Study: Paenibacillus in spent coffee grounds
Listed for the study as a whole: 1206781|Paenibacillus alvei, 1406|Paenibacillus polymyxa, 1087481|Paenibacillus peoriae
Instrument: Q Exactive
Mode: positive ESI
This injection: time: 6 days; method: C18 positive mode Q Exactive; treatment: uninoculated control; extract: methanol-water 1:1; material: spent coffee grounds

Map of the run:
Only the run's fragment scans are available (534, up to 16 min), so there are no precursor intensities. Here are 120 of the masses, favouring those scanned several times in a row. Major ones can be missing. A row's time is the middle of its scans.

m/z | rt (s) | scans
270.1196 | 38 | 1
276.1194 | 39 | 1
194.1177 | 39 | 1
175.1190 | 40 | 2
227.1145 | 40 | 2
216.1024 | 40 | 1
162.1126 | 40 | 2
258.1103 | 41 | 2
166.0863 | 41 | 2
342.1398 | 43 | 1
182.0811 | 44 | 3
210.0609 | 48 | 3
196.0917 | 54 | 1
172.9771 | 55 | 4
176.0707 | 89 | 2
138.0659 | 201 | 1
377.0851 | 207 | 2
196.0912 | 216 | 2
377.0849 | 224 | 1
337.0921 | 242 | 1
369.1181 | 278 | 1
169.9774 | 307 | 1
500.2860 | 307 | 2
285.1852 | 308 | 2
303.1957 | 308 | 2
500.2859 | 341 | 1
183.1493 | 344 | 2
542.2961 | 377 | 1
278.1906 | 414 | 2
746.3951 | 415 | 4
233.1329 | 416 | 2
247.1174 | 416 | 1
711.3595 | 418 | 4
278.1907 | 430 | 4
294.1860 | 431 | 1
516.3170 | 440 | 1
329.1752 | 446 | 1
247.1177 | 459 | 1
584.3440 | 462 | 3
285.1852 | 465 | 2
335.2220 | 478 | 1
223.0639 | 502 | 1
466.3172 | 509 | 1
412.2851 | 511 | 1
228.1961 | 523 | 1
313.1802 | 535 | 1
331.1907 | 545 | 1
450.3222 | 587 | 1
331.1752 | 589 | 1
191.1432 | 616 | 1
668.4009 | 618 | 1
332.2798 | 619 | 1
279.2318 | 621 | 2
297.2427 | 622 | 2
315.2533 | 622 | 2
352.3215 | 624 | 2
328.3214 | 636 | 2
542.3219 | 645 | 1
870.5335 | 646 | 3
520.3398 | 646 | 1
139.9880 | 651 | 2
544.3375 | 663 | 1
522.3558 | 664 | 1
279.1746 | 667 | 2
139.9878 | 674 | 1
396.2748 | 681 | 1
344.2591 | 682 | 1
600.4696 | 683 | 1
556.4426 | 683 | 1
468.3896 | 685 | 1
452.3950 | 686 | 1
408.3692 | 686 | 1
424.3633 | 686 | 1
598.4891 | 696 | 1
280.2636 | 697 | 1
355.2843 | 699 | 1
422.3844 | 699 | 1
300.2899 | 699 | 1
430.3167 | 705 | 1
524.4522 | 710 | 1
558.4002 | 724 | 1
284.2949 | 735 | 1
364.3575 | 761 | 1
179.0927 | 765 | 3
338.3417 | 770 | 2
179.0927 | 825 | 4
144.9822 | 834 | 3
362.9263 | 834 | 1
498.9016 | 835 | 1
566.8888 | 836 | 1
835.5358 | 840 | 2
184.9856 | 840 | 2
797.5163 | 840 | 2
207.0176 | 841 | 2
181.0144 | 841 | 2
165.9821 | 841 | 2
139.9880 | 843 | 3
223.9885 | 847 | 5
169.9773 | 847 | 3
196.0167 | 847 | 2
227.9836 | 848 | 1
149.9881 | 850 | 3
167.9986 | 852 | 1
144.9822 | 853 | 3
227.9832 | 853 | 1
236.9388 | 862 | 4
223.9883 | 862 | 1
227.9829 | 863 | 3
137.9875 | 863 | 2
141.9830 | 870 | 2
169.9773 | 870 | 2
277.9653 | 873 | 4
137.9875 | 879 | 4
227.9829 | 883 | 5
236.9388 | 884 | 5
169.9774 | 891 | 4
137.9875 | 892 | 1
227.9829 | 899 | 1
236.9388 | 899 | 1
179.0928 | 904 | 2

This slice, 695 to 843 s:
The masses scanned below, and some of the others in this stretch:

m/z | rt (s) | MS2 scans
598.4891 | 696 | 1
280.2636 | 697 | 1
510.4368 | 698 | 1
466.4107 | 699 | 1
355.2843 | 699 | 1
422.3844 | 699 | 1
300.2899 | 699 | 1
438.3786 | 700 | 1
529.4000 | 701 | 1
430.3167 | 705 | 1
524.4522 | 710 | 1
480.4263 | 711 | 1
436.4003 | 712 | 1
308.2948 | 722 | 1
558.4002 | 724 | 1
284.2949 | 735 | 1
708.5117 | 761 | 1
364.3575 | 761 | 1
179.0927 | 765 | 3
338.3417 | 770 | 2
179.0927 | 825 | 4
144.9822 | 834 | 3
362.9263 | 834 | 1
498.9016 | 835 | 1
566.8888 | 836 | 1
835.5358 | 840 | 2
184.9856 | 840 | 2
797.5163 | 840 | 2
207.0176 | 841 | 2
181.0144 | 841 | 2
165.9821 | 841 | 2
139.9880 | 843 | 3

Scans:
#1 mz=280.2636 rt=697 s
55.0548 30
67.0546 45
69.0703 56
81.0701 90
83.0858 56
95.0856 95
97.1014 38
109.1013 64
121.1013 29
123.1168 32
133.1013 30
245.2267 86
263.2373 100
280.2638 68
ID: Tentatively the lipid FA 18:2 amide (C18H33NO, [M+H]+).
Peak formulas, by exact mass: 55.0548 = C4H7+; 67.0546 = C5H7+; 69.0703 = C5H9+; 81.0701 = C6H9+; 83.0858 = C6H11+; 95.0856 = C7H11+; 97.1014 = C7H13+; 109.1013 = C8H13+; 121.1013 = C9H13+; 123.1168 = C9H15+; 133.1013 = C10H13+; 245.2267 = C18H29+; 263.2373 = C18H31O+; 280.2638 = C18H34NO+ precursor

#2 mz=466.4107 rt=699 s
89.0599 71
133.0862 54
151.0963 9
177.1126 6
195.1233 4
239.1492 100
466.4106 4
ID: C25H56NO6+; most likely C25H52O6 as [M+NH4]+. No structure assigned.
Chance of each structure for C25H52O6 [M+NH4]+: CCCCCCCCCCCCCCCOCCOCCOCCOCCOCCO (0.29); CCCCCCCCCCCCCC(C)OCCOCCOCCOCCOCCO (in silico) (0.06); other (0.65)
Peak formulas, by exact mass: 151.0963 = C6H15O4+; 195.1233 = C8H19O5+; 239.1492 = C10H23O6+; 466.4106 = C25H56NO6+ precursor

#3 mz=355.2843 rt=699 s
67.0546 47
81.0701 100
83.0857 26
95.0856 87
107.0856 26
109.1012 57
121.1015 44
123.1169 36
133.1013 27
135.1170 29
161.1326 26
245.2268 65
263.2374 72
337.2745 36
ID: C21H39O4+; most likely C21H38O4 as [M+H]+. No structure assigned.
Peak formulas, by exact mass: 67.0546 = C5H7+; 81.0701 = C6H9+; 83.0857 = C6H11+; 95.0856 = C7H11+; 107.0856 = C8H11+; 109.1012 = C8H13+; 121.1015 = C9H13+; 123.1169 = C9H15+; 133.1013 = C10H13+; 135.1170 = C10H15+; 161.1326 = C12H17+; 245.2268 = C18H29+; 263.2374 = C18H31O+; 337.2745 = C21H37O3+

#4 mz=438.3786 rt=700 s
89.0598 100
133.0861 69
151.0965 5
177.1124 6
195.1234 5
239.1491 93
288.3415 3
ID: C23H52NO6+; most likely C23H48O6 as [M+NH4]+. No structure assigned. Likely class: Organooxygen compounds.
Chance of each structure for C23H48O6 [M+NH4]+: 2-[2-[2-[2-(2-tridecoxyethoxy)ethoxy]ethoxy]ethoxy]ethanol, CCCCCCCCCCCCCOCCOCCOCCOCCOCCO (0.20); CCCCCCCCCCCC(C)OCCOCCOCCOCCOCCO (in silico) (0.11); other (0.69)
Peak formulas, by exact mass: 151.0965 = C6H15O4+; 195.1234 = C8H19O5+; 239.1491 = C10H23O6+

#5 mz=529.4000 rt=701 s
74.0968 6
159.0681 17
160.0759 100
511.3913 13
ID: Composition C32H53N2O4+; not identified further. Likely class: Indoles and derivatives.
Peak formulas, by exact mass: 74.0968 = C4H12N+; 159.0681 = C10H9NO+•; 160.0759 = C10H10NO+; 511.3913 = C32H51N2O3+

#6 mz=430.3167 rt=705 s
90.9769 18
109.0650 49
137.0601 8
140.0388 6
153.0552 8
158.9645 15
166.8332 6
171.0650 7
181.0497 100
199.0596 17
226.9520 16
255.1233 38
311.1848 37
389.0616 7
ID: C23H44NO6+; most likely C23H40O6 as [M+NH4]+. No structure assigned. A better scan would help confirm this.
Peak formulas, by exact mass: 109.0650 = C7H9O+; 137.0601 = C8H9O2+; 153.0552 = C8H9O3+; 171.0650 = C8H11O4+; 181.0497 = C9H9O4+; 199.0596 = C9H11O5+

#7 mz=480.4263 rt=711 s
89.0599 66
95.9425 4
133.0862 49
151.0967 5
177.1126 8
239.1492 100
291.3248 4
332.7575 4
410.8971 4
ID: Tentatively 2-[2-[2-[2-(2-hexadecoxyethoxy)ethoxy]ethoxy]ethoxy]ethanol, CCCCCCCCCCCCCCCCOCCOCCOCCOCCOCCO or a related isomer (C26H54O6, [M+NH4]+).
Peak formulas, by exact mass: 151.0967 = C6H15O4+; 239.1492 = C10H23O6+

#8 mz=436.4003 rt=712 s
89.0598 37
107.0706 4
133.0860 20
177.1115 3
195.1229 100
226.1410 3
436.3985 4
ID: Tentatively 2-[2-[2-(2-hexadecoxyethoxy)ethoxy]ethoxy]ethanol, CCCCCCCCCCCCCCCCOCCOCCOCCOCCO or a related isomer (C24H50O5, [M+NH4]+). Likely class: Organooxygen compounds.
Peak formulas, by exact mass: 195.1229 = C8H19O5+; 436.3985 = C24H54NO5+ precursor

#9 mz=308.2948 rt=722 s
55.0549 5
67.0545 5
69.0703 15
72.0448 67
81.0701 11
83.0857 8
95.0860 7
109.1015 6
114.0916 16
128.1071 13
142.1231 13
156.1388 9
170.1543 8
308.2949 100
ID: Tentatively the lipid FA 18:2 amide of dimethylamine (C20H37NO, [M+H]+).
Peak formulas, by exact mass: 55.0549 = C4H7+; 67.0545 = C5H7+; 69.0703 = C5H9+; 72.0448 = C3H6NO+; 81.0701 = C6H9+; 83.0857 = C6H11+; 95.0860 = C7H11+; 109.1015 = C8H13+; 114.0916 = C6H12NO+; 128.1071 = C7H14NO+; 142.1231 = C8H16NO+; 156.1388 = C9H18NO+; 170.1543 = C10H20NO+; 308.2949 = C20H38NO+ precursor

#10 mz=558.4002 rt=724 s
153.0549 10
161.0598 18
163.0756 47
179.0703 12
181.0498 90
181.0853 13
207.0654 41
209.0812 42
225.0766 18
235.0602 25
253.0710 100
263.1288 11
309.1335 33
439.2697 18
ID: Tentatively tetrapentyl cyclohexane-1,2,4,5-tetracarboxylate, CCCCCOC(=O)C1CC(C(=O)OCCCCC)C(C(=O)OCCCCC)CC1C(=O)OCCCCC or a related isomer (C30H52O8, [M+NH4]+). Likely class: Carboxylic acids and derivatives.
Peak formulas, by exact mass: 153.0549 = C8H9O3+; 161.0598 = C10H9O2+; 163.0756 = C10H11O2+; 179.0703 = C10H11O3+; 181.0498 = C9H9O4+; 181.0853 = C10H13O3+; 207.0654 = C11H11O4+; 209.0812 = C11H13O4+; 225.0766 = C11H13O5+; 235.0602 = C12H11O5+; 253.0710 = C12H13O6+; 263.1288 = C15H19O4+

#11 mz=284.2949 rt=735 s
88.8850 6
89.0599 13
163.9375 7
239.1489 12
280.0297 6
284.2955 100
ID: Composition C18H38NO+; not identified further.

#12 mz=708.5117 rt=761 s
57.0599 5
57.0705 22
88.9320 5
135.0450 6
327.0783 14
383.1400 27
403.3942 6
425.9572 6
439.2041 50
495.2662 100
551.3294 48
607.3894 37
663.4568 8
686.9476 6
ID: Formula candidates: C44H71NO4P+ 0.14.

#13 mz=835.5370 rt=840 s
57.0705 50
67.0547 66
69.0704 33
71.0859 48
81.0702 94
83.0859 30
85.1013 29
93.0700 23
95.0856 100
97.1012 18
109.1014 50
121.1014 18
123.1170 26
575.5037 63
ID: [M+H]+ of PI 34:2, C43H79O13P.
Peak formulas, by exact mass: 57.0705 = C4H9+; 67.0547 = C5H7+; 69.0704 = C5H9+; 71.0859 = C5H11+; 81.0702 = C6H9+; 83.0859 = C6H11+; 85.1013 = C6H13+; 93.0700 = C7H9+; 95.0856 = C7H11+; 97.1012 = C7H13+; 109.1014 = C8H13+; 121.1014 = C9H13+; 123.1170 = C9H15+; 575.5037 = C37H67O4+

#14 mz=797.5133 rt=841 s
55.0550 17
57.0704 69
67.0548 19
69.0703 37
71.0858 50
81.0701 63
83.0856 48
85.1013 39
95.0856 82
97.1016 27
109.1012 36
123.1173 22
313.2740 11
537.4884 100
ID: [M+H]+ of PI 31:0, C40H77O13P.
Peak formulas, by exact mass: 55.0550 = C4H7+; 57.0704 = C4H9+; 67.0548 = C5H7+; 69.0703 = C5H9+; 71.0858 = C5H11+; 81.0701 = C6H9+; 83.0856 = C6H11+; 85.1013 = C6H13+; 95.0856 = C7H11+; 97.1016 = C7H13+; 109.1012 = C8H13+; 123.1173 = C9H15+; 313.2740 = C19H37O3+; 537.4884 = C34H65O4+

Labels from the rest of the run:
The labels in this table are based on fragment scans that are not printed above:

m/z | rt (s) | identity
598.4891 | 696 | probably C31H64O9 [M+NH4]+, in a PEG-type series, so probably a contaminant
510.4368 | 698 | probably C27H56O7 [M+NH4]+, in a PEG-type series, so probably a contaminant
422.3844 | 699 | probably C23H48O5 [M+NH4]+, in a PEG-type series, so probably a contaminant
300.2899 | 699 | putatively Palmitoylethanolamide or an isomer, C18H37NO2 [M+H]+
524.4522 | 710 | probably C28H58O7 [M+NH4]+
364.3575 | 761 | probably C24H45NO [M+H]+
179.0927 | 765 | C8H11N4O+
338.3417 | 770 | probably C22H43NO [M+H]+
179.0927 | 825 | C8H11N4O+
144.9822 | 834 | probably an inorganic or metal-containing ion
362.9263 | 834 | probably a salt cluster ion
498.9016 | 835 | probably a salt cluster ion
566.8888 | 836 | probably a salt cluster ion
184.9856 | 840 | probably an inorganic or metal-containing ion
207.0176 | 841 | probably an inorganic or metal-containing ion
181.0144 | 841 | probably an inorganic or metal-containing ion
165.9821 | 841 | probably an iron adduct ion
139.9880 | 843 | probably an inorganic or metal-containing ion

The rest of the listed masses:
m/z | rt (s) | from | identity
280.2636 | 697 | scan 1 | tentatively FA 18:2 amide, C18H33NO [M+H]+
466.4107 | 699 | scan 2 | probably C25H52O6 [M+NH4]+, in a PEG-type series, so probably a contaminant
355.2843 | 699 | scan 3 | probably C21H38O4 [M+H]+
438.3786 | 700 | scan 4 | probably C23H48O6 [M+NH4]+
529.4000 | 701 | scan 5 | C32H53N2O4+
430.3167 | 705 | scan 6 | probably C23H40O6 [M+NH4]+
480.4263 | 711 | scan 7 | tentatively 2-[2-[2-[2-(2-hexadecoxyethoxy)ethoxy]ethoxy]ethoxy]ethanol or an isomer, C26H54O6 [M+NH4]+, usually a lab contaminant
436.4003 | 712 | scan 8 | tentatively 2-[2-[2-(2-hexadecoxyethoxy)ethoxy]ethoxy]ethanol or an isomer, C24H50O5 [M+NH4]+, usually a lab contaminant
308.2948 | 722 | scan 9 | tentatively FA 18:2 amide of dimethylamine, C20H37NO [M+H]+
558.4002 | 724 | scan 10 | tentatively tetrapentyl cyclohexane-1,2,4,5-tetracarboxylate or an isomer, C30H52O8 [M+NH4]+, usually a lab contaminant
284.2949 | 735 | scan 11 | probably C18H38NO+
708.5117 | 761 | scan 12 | unassigned
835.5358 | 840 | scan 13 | PI 34:2, C43H79O13P [M+H]+
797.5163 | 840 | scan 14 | PI 31:0, C40H77O13P [M+H]+